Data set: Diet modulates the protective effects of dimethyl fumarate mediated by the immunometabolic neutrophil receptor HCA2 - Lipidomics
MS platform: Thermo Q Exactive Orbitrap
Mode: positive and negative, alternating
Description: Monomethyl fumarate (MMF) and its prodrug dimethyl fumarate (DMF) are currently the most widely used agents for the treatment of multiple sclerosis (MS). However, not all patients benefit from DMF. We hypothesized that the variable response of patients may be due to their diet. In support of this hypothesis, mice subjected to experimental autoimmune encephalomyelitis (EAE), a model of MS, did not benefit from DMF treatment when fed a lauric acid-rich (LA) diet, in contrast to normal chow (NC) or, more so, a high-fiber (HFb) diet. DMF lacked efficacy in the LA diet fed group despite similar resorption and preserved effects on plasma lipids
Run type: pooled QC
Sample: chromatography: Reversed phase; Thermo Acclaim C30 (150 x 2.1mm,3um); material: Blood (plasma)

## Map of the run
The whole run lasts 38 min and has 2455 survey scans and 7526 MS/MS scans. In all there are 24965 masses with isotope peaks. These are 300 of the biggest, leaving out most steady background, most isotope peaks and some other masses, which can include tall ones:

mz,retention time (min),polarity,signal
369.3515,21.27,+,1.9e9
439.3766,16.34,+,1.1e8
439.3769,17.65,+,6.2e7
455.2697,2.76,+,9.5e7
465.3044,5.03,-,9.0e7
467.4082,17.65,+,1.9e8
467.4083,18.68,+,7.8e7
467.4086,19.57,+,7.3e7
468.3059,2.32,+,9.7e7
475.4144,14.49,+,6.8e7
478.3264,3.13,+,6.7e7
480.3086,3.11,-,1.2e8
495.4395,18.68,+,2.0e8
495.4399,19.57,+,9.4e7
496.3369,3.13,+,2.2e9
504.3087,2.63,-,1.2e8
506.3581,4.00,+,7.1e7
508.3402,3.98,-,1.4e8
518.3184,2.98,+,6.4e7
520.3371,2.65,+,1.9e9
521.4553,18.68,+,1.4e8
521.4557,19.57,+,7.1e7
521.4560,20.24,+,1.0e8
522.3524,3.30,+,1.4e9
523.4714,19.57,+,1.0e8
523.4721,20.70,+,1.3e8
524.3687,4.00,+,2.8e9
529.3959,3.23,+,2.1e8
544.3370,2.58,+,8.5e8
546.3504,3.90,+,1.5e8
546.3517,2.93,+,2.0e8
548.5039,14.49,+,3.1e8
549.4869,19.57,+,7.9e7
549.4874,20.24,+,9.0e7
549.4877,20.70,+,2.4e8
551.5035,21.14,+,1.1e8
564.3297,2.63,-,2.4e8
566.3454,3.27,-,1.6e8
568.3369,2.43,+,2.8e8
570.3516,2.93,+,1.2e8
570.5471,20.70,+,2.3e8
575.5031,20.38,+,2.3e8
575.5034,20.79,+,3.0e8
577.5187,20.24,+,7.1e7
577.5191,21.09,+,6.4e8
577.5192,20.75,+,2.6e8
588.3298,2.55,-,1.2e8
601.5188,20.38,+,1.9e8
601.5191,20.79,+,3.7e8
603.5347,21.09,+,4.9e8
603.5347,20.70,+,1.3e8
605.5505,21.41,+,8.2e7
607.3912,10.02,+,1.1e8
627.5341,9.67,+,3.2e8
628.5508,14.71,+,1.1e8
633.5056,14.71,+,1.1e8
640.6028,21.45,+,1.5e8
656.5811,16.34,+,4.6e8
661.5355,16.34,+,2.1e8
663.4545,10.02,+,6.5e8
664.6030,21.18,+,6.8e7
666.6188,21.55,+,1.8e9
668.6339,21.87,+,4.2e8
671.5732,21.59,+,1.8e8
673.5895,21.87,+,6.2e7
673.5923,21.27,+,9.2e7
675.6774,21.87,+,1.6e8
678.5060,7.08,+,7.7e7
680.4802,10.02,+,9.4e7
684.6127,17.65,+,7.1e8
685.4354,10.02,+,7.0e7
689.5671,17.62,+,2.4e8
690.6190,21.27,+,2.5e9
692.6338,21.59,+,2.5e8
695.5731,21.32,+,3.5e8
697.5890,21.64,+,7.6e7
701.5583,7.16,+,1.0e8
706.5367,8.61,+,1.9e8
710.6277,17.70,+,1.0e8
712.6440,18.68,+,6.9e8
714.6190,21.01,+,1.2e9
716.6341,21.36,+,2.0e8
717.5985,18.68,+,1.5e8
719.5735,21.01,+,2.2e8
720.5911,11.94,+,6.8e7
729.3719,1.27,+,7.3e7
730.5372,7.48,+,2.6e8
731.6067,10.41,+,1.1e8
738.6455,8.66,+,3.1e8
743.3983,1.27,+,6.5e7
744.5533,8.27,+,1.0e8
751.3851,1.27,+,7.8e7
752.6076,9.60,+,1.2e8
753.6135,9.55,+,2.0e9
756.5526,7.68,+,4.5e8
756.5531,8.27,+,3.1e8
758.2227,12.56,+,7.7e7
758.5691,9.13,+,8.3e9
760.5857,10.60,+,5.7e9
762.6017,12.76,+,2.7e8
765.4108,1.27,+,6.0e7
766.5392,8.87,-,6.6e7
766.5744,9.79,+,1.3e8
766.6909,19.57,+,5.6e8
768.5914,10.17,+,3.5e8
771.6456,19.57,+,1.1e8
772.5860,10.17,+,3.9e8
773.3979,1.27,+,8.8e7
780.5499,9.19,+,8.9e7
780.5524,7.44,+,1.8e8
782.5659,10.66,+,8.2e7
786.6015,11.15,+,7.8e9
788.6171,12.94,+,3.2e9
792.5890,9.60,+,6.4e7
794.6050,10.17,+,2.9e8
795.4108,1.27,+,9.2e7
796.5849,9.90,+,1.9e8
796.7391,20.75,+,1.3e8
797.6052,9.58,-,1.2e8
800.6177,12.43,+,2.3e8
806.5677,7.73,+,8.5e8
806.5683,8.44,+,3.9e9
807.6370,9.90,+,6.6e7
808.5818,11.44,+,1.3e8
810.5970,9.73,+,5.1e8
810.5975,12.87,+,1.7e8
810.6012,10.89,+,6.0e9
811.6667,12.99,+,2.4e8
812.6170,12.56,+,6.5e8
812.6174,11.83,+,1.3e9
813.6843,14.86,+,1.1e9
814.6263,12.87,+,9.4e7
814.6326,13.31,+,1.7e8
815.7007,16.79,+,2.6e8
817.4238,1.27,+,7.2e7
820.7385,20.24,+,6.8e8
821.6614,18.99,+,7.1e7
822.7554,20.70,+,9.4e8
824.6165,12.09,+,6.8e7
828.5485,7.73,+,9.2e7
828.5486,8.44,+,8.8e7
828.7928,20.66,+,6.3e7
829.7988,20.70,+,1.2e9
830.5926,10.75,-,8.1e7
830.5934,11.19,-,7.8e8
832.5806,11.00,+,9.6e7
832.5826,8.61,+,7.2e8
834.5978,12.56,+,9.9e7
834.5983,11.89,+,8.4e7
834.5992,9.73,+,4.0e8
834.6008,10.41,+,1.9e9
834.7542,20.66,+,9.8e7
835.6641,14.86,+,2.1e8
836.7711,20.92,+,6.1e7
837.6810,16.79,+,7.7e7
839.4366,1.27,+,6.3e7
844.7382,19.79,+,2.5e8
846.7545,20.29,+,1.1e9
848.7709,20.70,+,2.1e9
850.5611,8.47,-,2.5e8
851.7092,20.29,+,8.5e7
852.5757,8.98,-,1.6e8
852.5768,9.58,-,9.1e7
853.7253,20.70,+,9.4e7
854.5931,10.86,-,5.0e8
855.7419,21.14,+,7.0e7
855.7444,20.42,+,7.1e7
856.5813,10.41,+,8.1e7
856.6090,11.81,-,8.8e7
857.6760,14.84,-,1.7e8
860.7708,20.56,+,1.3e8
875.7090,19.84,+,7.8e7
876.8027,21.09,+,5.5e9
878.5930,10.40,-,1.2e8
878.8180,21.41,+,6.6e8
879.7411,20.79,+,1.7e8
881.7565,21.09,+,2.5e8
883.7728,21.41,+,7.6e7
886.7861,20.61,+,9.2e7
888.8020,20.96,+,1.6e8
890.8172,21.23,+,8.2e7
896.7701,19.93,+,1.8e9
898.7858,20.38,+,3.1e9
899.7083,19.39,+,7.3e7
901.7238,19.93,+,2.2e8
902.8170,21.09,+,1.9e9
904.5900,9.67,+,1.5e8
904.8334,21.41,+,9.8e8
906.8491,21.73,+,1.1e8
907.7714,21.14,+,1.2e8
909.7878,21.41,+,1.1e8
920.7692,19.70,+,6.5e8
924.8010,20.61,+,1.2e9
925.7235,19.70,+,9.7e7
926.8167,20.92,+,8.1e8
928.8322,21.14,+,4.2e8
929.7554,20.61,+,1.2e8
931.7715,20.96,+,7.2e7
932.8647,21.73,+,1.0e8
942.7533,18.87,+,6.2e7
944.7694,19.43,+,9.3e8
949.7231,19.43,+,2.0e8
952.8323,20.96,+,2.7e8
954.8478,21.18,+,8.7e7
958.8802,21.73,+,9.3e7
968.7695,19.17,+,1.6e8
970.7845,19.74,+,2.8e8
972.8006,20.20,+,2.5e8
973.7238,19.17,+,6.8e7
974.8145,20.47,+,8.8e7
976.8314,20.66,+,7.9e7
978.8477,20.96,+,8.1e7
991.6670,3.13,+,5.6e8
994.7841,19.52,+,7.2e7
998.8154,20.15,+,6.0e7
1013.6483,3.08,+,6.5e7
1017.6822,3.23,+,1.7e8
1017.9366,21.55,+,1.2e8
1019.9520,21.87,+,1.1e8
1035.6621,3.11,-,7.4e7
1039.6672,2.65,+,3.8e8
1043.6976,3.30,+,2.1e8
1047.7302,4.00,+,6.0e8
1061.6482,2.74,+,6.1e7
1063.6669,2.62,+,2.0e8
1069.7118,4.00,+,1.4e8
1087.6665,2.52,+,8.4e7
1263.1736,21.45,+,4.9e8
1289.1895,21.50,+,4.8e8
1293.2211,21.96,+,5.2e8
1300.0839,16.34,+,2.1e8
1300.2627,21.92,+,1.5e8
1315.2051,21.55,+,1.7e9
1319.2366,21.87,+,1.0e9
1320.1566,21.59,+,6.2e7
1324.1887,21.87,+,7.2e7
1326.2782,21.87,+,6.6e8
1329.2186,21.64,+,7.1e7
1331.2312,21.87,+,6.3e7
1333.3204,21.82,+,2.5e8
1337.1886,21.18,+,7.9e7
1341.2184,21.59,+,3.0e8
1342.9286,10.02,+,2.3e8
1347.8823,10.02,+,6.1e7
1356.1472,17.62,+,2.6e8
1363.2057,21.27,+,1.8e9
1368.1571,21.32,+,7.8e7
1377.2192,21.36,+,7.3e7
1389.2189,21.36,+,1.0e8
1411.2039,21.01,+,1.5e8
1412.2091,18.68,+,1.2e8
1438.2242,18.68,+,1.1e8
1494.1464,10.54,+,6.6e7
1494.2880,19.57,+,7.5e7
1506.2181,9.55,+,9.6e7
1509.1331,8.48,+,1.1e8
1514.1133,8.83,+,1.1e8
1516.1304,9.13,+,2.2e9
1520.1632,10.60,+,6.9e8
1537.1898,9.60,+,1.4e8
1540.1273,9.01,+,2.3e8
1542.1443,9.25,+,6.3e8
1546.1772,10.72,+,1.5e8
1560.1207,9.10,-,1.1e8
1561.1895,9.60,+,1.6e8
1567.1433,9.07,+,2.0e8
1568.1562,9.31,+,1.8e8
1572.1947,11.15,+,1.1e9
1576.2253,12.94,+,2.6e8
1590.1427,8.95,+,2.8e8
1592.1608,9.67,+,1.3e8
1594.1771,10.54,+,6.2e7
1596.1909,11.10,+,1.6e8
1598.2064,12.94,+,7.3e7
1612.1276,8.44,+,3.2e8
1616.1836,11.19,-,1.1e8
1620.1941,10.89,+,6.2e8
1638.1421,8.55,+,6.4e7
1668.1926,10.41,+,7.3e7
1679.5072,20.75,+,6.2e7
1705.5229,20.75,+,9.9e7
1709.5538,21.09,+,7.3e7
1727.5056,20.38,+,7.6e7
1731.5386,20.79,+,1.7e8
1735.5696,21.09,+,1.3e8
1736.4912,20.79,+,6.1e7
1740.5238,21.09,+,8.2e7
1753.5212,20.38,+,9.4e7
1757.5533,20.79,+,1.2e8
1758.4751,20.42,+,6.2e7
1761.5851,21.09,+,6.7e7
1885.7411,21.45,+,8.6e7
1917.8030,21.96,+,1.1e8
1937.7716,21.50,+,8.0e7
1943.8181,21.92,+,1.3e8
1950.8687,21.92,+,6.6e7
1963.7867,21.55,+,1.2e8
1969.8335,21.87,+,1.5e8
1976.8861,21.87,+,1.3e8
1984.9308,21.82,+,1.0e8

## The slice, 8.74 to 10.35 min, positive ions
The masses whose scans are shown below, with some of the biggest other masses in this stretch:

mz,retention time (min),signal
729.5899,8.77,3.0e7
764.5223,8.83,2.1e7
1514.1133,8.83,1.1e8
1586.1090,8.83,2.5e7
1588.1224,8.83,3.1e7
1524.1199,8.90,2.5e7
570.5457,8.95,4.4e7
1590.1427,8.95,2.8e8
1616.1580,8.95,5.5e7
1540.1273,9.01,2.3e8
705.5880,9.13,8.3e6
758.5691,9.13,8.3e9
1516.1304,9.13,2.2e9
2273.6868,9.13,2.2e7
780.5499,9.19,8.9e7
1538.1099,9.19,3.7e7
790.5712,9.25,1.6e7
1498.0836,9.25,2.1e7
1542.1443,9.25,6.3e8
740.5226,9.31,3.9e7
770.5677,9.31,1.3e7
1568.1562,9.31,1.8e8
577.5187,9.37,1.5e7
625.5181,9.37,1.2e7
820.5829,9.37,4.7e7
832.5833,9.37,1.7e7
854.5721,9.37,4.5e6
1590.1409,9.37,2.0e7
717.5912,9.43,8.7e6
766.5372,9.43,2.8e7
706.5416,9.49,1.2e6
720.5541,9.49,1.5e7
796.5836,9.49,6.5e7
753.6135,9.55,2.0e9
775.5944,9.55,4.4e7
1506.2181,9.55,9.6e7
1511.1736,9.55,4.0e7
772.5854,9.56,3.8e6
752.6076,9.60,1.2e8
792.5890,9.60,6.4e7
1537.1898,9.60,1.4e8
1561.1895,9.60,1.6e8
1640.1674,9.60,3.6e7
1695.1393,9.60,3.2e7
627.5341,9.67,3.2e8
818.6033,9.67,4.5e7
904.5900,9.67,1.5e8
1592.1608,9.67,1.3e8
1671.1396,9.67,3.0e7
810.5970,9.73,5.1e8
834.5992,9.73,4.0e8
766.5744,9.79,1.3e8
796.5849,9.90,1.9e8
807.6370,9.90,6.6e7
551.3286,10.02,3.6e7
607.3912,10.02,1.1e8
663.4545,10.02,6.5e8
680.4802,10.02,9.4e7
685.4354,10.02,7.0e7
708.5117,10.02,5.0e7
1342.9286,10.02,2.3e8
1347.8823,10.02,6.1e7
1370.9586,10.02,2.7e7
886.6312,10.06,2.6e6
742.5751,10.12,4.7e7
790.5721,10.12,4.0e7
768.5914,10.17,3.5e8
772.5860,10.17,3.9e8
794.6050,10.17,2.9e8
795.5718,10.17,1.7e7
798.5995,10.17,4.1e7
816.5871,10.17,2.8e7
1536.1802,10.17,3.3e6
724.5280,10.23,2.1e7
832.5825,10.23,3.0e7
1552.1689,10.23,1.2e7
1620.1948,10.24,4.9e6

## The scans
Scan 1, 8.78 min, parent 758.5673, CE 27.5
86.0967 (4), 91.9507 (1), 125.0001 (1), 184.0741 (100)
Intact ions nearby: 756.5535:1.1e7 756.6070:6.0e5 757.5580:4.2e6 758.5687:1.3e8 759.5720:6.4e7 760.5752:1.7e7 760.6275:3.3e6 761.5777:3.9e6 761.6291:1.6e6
Lipid PC 34:2 (C42H80NO8P, [M+H]+); chains and positions are not fixed. Confidence 0.99.
Peak assignments:
- m/z 184.0741 C5H15NO4P+

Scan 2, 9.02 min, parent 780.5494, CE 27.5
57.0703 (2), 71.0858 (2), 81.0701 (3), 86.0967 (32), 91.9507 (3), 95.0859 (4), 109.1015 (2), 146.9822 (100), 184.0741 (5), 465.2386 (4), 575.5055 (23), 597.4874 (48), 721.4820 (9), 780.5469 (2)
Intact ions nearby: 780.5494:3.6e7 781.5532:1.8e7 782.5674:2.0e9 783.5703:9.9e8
This mass peaks at the same time as that of scan 1, and together they fit one molecule, C42H80NO8P, as [M+H]+ there and [M+Na]+ here. The ion is then C42H80NNaO8P+.
Peak assignments:
- m/z 780.5469 precursor
- m/z 721.4820 C39H71NaO8P+ (C3H9N lost)
- m/z 146.9822 C2H5NaO4P+
- m/z 86.0967 C5H12N+

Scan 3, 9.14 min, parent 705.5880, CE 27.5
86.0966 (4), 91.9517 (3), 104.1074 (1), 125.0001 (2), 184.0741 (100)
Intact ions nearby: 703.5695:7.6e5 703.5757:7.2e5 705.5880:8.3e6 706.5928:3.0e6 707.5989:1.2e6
Fragments are those of a sphingomyelin. Mass fits SM 34:0;O2, C39H81N2O6P, as [M+H]+.
Peak assignments:
- m/z 184.0741 C5H15NO4P+

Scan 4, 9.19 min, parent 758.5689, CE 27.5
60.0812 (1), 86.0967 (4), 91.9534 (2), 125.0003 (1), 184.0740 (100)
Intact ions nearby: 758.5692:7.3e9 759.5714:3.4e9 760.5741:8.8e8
Lipid: PC 34:2 (C42H80NO8P, [M+H]+).
Peak assignments:
- m/z 184.0740 C5H15NO4P+
- m/z 86.0967 C5H12N+

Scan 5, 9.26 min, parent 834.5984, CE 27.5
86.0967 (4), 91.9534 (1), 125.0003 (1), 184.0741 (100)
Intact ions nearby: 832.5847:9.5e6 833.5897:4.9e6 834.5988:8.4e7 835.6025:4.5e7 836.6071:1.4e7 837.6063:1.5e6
Ion C48H85NO8P+, likely [M+H]+ of C48H84NO8P; structure open. Confidence 1.00.
Peak assignments:
- m/z 184.0741 C5H15NO4P+
- m/z 86.0967 C5H12N+

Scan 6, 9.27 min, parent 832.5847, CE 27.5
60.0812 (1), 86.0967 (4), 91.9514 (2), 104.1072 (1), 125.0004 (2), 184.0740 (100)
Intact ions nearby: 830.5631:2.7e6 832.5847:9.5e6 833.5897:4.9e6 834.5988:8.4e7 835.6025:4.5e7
Level 3: PC 40:7 | C48H82NO8P | [M+H]+.
Peak assignments:
- m/z 184.0740 C5H15NO4P+
- m/z 86.0967 C5H12N+

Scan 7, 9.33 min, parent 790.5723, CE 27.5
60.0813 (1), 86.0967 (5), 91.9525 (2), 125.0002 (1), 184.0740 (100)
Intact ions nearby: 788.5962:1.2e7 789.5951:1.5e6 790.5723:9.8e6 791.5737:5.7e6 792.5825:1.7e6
Lipid: PC O-38:7 (C46H80NO7P, [M+H]+).
Peak assignments:
- m/z 184.0740 C5H15NO4P+
- m/z 86.0967 C5H12N+

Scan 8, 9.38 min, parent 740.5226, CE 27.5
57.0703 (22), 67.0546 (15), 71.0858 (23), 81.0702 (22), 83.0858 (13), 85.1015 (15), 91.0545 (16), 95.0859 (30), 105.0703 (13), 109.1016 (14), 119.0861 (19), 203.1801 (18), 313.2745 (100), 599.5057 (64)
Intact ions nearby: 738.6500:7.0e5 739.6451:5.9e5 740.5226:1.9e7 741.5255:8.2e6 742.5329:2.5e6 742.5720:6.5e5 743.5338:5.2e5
The ion is C41H75NO8P+. Confidence 1.00. Class: Glycerophospholipids.
Peak assignments:
- m/z 599.5057 C39H67O4+ (C2H8NO4P lost)
- m/z 313.2745 C19H37O3+
- m/z 203.1801 C15H23+
- m/z 119.0861 C9H11+
- m/z 109.1016 C8H13+
- m/z 105.0703 C8H9+
- m/z 95.0859 C7H11+
- m/z 91.0545 C7H7+
- m/z 85.1015 C6H13+
- m/z 83.0858 C6H11+
- m/z 81.0702 C6H9+
- m/z 71.0858 C5H11+
- m/z 67.0546 C5H7+
- m/z 57.0703 C4H9+

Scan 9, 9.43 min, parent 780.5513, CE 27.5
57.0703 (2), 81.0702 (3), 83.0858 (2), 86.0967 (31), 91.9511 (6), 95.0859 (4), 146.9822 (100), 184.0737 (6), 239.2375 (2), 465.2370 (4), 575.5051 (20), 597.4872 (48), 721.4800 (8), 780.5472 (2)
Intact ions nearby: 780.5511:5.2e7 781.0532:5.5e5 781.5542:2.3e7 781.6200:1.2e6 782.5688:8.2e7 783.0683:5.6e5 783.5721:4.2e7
This mass peaks at the same time as that of scan 1, and together they fit one molecule, C42H80NO8P, as [M+H]+ there and [M+Na]+ here. That would make the ion C42H80NNaO8P+.
Peak assignments:
- m/z 780.5472 precursor
- m/z 721.4800 C39H71NaO8P+ (C3H9N lost)
- m/z 146.9822 C2H5NaO4P+
- m/z 86.0967 C5H12N+

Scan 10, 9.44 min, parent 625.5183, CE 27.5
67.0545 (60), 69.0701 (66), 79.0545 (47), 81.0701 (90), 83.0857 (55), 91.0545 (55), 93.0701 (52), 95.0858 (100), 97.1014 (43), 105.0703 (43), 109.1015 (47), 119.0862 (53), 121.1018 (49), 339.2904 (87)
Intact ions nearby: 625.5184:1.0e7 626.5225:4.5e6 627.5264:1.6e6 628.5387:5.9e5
The ion is C41H69O4+. Confidence 0.99.
Peak assignments:
- m/z 339.2904 C21H39O3+
- m/z 121.1018 C9H13+
- m/z 119.0862 C9H11+
- m/z 109.1015 C8H13+
- m/z 105.0703 C8H9+
- m/z 97.1014 C7H13+
- m/z 95.0858 C7H11+
- m/z 93.0701 C7H9+
- m/z 91.0545 C7H7+
- m/z 83.0857 C6H11+
- m/z 81.0701 C6H9+
- m/z 79.0545 C6H7+
- m/z 69.0701 C5H9+
- m/z 67.0545 C5H7+

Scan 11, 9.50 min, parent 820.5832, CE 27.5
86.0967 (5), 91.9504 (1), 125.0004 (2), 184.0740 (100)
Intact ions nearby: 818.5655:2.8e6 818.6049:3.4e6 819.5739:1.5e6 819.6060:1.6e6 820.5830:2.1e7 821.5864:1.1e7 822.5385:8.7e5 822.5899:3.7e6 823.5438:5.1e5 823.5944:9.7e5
Ion C47H83NO8P+, likely [M+H]+ of C47H82NO8P; structure open. Confidence 0.97. Class: Glycerophospholipids.
Peak assignments:
- m/z 184.0740 C5H15NO4P+
- m/z 86.0967 C5H12N+

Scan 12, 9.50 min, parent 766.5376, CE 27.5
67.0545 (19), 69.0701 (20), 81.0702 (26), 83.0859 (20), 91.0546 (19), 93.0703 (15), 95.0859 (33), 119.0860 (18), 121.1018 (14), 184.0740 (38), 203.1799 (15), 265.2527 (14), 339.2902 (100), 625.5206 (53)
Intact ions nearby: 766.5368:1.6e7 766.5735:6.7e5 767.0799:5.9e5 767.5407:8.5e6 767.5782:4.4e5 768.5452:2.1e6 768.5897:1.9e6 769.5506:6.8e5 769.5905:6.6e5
The ion is C43H77NO8P+. Confidence 1.00. Class: Glycerophospholipids.
Peak assignments:
- m/z 625.5206 C41H69O4+ (C2H8NO4P lost)
- m/z 339.2902 C21H39O3+
- m/z 265.2527 C18H33O+
- m/z 203.1799 C15H23+
- m/z 184.0740 C5H15NO4P+
- m/z 121.1018 C9H13+
- m/z 119.0860 C9H11+
- m/z 95.0859 C7H11+
- m/z 93.0703 C7H9+
- m/z 91.0546 C7H7+
- m/z 83.0859 C6H11+
- m/z 81.0702 C6H9+
- m/z 69.0701 C5H9+
- m/z 67.0545 C5H7+

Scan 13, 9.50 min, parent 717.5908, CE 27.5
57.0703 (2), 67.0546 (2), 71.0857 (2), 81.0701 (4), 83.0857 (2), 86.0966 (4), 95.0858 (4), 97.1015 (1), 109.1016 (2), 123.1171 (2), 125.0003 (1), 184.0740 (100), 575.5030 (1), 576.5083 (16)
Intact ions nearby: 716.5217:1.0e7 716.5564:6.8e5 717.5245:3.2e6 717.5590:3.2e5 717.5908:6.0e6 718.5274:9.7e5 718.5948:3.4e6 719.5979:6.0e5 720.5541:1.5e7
SM 35:1;O2, C40H81N2O6P, [M+H]+; sphingomyelin by its class-specific fragments.
Peak assignments:
- m/z 184.0740 C5H15NO4P+
- m/z 95.0858 C7H11+

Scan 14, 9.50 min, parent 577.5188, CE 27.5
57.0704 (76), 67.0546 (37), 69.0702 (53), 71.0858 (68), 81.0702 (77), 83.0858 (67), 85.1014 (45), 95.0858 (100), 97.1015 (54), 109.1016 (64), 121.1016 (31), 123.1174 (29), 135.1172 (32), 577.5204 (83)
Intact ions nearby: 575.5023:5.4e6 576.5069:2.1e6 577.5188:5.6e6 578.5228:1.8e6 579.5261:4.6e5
Tentative composition C37H69O4+.
Peak assignments:
- m/z 577.5204 precursor
- m/z 135.1172 C10H15+
- m/z 123.1174 C9H15+
- m/z 121.1016 C9H13+
- m/z 109.1016 C8H13+
- m/z 97.1015 C7H13+
- m/z 95.0858 C7H11+
- m/z 85.1014 C6H13+
- m/z 83.0858 C6H11+
- m/z 81.0702 C6H9+
- m/z 71.0858 C5H11+
- m/z 69.0702 C5H9+
- m/z 67.0546 C5H7+
- m/z 57.0704 C4H9+

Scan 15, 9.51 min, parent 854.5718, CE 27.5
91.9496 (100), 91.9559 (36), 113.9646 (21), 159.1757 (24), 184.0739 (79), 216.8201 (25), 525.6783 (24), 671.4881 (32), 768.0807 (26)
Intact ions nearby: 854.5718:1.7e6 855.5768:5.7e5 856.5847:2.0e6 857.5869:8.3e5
Lipid: PC 42:10 (C50H80NO8P, [M+H]+).
Peak assignments:
- m/z 184.0739 C5H15NO4P+
- m/z 159.1757 C10H23O+

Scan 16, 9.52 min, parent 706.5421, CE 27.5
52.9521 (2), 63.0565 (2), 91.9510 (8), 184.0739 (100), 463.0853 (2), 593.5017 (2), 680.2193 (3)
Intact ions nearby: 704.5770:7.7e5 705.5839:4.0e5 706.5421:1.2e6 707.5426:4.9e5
Lipid: PC 30:0 (C38H76NO8P, [M+H]+).
Peak assignments:
- m/z 184.0739 C5H15NO4P+

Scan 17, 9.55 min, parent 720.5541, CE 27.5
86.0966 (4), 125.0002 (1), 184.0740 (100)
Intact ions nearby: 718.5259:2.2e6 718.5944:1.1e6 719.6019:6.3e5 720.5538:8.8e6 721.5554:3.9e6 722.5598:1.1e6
The ion is C39H79NO8P+. Confidence 1.00. Class: Glycerophospholipids.
Peak assignments:
- m/z 184.0740 C5H15NO4P+

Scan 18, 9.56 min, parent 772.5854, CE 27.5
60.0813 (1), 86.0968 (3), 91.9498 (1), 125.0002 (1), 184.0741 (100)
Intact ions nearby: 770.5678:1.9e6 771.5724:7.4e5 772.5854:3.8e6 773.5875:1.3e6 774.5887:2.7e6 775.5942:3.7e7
The ion is C43H83NO8P+. Confidence 1.00. Class: Glycerophospholipids.
Peak assignments:
- m/z 184.0741 C5H15NO4P+

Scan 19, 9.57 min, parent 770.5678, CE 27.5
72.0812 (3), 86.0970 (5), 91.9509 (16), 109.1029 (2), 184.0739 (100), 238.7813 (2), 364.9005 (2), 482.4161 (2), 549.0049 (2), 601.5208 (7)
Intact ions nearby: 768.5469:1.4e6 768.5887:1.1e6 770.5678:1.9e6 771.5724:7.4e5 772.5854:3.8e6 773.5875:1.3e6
The ion is C43H81NO8P+. Confidence 0.96. Class: Glycerophospholipids.
Peak assignments:
- m/z 601.5208 C39H69O4+ (C4H12NO4P lost)
- m/z 184.0739 C5H15NO4P+
- m/z 86.0970 C5H12N+

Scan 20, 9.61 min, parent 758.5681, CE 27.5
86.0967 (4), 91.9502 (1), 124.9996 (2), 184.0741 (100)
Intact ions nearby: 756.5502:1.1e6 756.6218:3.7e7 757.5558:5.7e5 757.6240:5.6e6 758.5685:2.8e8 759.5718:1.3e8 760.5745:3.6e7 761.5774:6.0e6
Lipid PC 34:2 (C42H80NO8P, [M+H]+); chains and positions are not fixed. Confidence 0.99.
Peak assignments:
- m/z 184.0741 C5H15NO4P+

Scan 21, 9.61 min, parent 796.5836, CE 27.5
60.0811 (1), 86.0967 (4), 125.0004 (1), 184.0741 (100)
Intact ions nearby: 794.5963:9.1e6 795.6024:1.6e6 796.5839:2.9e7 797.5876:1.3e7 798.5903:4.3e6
Tentative composition C45H83NO8P+.
Peak assignments:
- m/z 184.0741 C5H15NO4P+

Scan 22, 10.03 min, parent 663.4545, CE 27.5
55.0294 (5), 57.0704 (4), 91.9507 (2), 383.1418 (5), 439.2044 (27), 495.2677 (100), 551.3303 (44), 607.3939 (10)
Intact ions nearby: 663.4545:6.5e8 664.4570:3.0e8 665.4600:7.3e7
Putatively Tris(2,4-di-tert-butylphenyl)phosphate (C42H63O4P, [M+H]+): C(C)(C)(C)c1ccc(OP(=O)(Oc2ccc(C(C)(C)C)cc2C(C)(C)C)Oc2ccc(C(C)(C)C)cc2C(C)(C)C)c(C(C)(C)C)c1.
Peak assignments:
- m/z 607.3939 C38H56O4P+ (C4H8 lost)
- m/z 551.3303 C34H48O4P+ (C8H16 lost)
- m/z 495.2677 C30H40O4P+ (C12H24 lost)
- m/z 439.2044 C26H32O4P+
- m/z 383.1418 C22H24O4P+

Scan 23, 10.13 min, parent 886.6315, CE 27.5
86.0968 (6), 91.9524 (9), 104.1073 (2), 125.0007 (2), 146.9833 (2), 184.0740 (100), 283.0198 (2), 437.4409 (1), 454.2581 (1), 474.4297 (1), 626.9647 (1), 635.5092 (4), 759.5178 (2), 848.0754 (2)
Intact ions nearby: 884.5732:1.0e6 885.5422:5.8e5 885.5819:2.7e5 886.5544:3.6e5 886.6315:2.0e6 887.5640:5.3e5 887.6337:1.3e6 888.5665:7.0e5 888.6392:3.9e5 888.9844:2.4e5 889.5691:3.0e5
Ion C52H89NO8P+, likely [M+H]+ of C52H88NO8P; structure open. Confidence 0.86. Class: Glycerophospholipids.
Peak assignments:
- m/z 635.5092 C42H67O4+
- m/z 184.0740 C5H15NO4P+
- m/z 86.0968 C5H12N+

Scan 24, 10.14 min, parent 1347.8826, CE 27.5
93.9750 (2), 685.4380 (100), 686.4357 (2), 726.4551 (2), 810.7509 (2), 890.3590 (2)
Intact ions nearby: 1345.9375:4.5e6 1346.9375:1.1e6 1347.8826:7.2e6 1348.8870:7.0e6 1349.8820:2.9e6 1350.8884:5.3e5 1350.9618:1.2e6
Elutes with scan 22, and together they fit one molecule, C42H63O4P, as [M+H]+ there and [2M+Na]+ here. The ion is then C84H126NaO8P2+.

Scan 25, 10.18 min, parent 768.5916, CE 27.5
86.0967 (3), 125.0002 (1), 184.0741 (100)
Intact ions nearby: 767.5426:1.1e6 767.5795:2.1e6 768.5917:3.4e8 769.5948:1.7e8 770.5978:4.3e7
Lipid PC O-36:4 (C44H82NO7P, [M+H]+); chains and positions are not fixed. Confidence 0.93.
Peak assignments:
- m/z 184.0741 C5H15NO4P+

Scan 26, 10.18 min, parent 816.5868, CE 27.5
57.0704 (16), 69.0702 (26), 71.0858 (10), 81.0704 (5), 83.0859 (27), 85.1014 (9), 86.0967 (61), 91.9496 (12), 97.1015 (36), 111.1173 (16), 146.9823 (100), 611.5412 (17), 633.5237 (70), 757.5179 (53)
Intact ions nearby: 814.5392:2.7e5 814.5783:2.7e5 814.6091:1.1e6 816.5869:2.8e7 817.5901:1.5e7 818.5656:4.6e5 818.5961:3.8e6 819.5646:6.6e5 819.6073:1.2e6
Likely the lipid PC O-38:5 (C46H84NO7P, [M+Na]+). Another ion of the same compound would help confirm this. Confidence 0.90.
Peak assignments:
- m/z 757.5179 C43H75NaO7P+ (C3H9N lost)
- m/z 146.9823 C2H5NaO4P+
- m/z 111.1173 C8H15+
- m/z 97.1015 C7H13+
- m/z 86.0967 C5H12N+
- m/z 85.1014 C6H13+
- m/z 83.0859 C6H11+
- m/z 81.0704 C6H9+
- m/z 71.0858 C5H11+
- m/z 69.0702 C5H9+
- m/z 57.0704 C4H9+

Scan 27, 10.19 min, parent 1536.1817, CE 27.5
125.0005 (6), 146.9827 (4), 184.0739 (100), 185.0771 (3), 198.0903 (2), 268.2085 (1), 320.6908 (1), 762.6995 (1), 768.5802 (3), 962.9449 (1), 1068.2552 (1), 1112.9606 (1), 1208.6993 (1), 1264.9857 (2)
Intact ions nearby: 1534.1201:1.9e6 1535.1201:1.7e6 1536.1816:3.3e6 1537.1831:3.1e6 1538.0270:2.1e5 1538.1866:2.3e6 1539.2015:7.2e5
Comes out with scan 25, and together they fit one molecule, C44H82NO7P, as [M+H]+ there and [2M+H]+ here. A weak lead: PC O-36:4, C44H82NO7P, [2M+H]+. Another ion of the same compound would help confirm this. Confidence 0.64.
Peak assignments:
- m/z 184.0739 C5H15NO4P+
- m/z 125.0005 C2H6O4P+

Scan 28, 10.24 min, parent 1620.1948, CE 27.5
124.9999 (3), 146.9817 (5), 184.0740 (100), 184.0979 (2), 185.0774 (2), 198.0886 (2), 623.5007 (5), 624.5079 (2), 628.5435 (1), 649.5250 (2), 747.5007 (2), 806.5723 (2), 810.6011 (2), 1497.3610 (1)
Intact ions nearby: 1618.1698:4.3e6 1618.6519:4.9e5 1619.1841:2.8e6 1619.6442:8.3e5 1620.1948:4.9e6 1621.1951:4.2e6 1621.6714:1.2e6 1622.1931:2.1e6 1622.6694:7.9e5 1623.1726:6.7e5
Lipid PC 38:4 (C46H84NO8P, [2M+H]+); chains and positions are not fixed. Another ion of the same compound would help confirm this. Confidence 0.90.
Peak assignments:
- m/z 184.0740 C5H15NO4P+

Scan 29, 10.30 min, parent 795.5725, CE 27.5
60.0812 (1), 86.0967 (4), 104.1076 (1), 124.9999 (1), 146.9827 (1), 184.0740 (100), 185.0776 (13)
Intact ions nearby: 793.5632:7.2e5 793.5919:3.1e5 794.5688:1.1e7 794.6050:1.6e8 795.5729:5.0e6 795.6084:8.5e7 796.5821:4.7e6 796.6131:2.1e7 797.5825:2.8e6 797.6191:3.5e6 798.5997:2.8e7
Tentative composition C45H81NO8P+. The spectrum may be mixed.

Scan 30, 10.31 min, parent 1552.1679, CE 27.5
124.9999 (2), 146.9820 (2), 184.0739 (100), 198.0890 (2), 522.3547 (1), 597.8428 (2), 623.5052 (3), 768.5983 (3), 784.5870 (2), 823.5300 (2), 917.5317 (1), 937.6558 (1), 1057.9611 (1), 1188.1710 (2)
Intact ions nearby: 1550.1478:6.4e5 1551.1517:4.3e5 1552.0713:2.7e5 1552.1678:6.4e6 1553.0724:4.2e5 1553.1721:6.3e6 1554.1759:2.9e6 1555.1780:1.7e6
Tentatively CCCCCCCCCCCCCC(=O)NC(COCCC(CCCCCCC)OC(=O)CCCCCCCCCCC)COP(=O)(O)OCCNC(=O)NCCOP(=O)(O)OCC(COCCC(CCCCCCC)OC(=O)CCCCCCCCCCC)NC(=O)CCCCCCCCCCCCC or a related isomer (C83H164N4O17P2, [M+H]+). A better scan would help confirm this. Confidence 0.54.
Peak assignments:
- m/z 184.0739 C5H15NO4P+

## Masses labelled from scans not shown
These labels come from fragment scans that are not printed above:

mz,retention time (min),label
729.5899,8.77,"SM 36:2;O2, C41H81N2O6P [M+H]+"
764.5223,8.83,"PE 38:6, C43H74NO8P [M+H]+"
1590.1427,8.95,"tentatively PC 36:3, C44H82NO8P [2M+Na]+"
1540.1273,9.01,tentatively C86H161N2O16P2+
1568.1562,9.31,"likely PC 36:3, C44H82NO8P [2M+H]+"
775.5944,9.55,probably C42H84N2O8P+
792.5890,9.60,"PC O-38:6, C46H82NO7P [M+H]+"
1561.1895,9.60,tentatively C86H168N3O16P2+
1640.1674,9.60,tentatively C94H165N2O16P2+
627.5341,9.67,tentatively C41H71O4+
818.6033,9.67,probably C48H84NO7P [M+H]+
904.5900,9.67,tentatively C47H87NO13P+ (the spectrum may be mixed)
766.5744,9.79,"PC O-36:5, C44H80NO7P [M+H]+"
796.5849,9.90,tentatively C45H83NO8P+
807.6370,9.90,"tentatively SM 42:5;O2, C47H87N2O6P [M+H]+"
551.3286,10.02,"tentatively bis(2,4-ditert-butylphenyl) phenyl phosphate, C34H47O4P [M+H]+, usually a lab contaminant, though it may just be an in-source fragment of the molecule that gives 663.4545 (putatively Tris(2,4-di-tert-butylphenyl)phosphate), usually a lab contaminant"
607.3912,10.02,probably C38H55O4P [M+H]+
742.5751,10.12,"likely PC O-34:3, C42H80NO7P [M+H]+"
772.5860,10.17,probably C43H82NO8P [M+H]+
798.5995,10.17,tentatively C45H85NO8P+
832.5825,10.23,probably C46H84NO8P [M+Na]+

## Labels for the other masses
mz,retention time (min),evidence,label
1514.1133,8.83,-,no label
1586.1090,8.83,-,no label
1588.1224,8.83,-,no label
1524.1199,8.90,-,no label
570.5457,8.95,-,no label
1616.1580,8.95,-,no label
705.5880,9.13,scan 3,"SM 34:0;O2, C39H81N2O6P [M+H]+"
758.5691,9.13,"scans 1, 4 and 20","PC 34:2, C42H80NO8P [M+H]+"
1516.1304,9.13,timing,probably [2M+H]+ of the molecule that gives 758.5691 (PC 34:2)
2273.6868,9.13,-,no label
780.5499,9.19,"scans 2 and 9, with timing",probably [M+Na]+ of the molecule that gives 758.5691 (PC 34:2)
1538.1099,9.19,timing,probably [2M+Na]+ of the molecule that gives 758.5691 (PC 34:2)
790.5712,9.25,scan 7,"PC O-38:7, C46H80NO7P [M+H]+"
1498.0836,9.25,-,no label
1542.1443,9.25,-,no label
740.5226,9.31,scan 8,C41H75NO8P+
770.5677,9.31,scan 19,C43H81NO8P+
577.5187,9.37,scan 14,tentatively C37H69O4+
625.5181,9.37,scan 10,C41H69O4+
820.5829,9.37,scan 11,probably C47H82NO8P [M+H]+
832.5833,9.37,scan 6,"PC 40:7, C48H82NO8P [M+H]+"
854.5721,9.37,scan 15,"PC 42:10, C50H80NO8P [M+H]+"
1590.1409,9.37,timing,probably [2M+Na]+ of the molecule that gives 1568.1562 (likely PC 36:3)
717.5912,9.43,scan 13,"SM 35:1;O2, C40H81N2O6P [M+H]+"
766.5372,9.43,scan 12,C43H77NO8P+
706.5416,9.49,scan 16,"PC 30:0, C38H76NO8P [M+H]+"
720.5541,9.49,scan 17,C39H79NO8P+
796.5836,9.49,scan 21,tentatively C45H83NO8P+
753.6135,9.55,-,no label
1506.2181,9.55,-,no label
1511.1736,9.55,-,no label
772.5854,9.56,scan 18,C43H83NO8P+
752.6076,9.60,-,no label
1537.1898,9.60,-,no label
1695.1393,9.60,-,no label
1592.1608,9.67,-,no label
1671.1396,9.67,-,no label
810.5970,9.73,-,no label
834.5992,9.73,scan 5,probably C48H84NO8P [M+H]+
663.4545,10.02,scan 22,"putatively Tris(2,4-di-tert-butylphenyl)phosphate, C42H63O4P [M+H]+, usually a lab contaminant"
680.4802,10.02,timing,"probably [M+NH4]+ of the molecule that gives 663.4545 (putatively Tris(2,4-di-tert-butylphenyl)phosphate), usually a lab contaminant"
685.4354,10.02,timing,"probably [M+Na]+ of the molecule that gives 663.4545 (putatively Tris(2,4-di-tert-butylphenyl)phosphate), usually a lab contaminant"
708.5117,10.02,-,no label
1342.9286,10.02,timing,"probably [2M+NH4]+ of the molecule that gives 663.4545 (putatively Tris(2,4-di-tert-butylphenyl)phosphate), usually a lab contaminant"
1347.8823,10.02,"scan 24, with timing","probably [2M+Na]+ of the molecule that gives 663.4545 (putatively Tris(2,4-di-tert-butylphenyl)phosphate), usually a lab contaminant"
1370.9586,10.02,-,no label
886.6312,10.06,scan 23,probably C52H88NO8P [M+H]+
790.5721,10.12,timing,probably [M+Na]+ of the molecule that gives 768.5914 (PC O-36:4)
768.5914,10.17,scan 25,"PC O-36:4, C44H82NO7P [M+H]+"
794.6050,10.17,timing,probably [M+H]+ of the molecule that gives 816.5871 (likely PC O-38:5)
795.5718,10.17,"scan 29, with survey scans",probably an isotope peak of 794.5686
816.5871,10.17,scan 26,"likely PC O-38:5, C46H84NO7P [M+Na]+"
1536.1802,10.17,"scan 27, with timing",probably [2M+H]+ of the molecule that gives 768.5914 (PC O-36:4)
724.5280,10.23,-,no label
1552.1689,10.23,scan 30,"tentatively CCCCCCCCCCCCCC(=O)NC(COCCC(CCCCCCC)OC(=O)CCCCCCCCCCC)COP(=O)(O)OCCNC(=O)NCCOP(=O)(O)OCC(COCCC(CCCCCCC)OC(=O)CCCCCCCCCCC)NC(=O)CCCCCCCCCCCCC or an isomer, C83H164N4O17P2 [M+H]+"
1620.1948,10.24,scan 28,"likely PC 38:4, C46H84NO8P [2M+H]+"

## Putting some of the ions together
- At 9.13 min, 4 masses probably come from one molecule, PC 34:2 (C42H80NO8P): 758.5691 [M+H]+, 780.5499 [M+Na]+, 1516.1304 [2M+H]+ and 1538.1099 [2M+Na]+.
- At 9.31 min, 2 masses probably come from one molecule, likely PC 36:3 (C44H82NO8P): 1568.1562 [2M+H]+ and 1590.1409 [2M+Na]+.
- At 10.02 min, 5 masses probably come from one molecule, putatively Tris(2,4-di-tert-butylphenyl)phosphate (C42H63O4P), usually a lab contaminant: 663.4545 [M+H]+, 685.4354 [M+Na]+, 680.4802 [M+NH4]+, 1347.8823 [2M+Na]+ and 1342.9286 [2M+NH4]+.
- At 10.17 min, 3 masses probably come from one molecule, PC O-36:4 (C44H82NO7P): 768.5914 [M+H]+, 790.5721 [M+Na]+ and 1536.1802 [2M+H]+.
- At 10.17 min, 2 masses probably come from one molecule, likely PC O-38:5 (C46H84NO7P): 816.5871 [M+Na]+ and 794.6050 [M+H]+.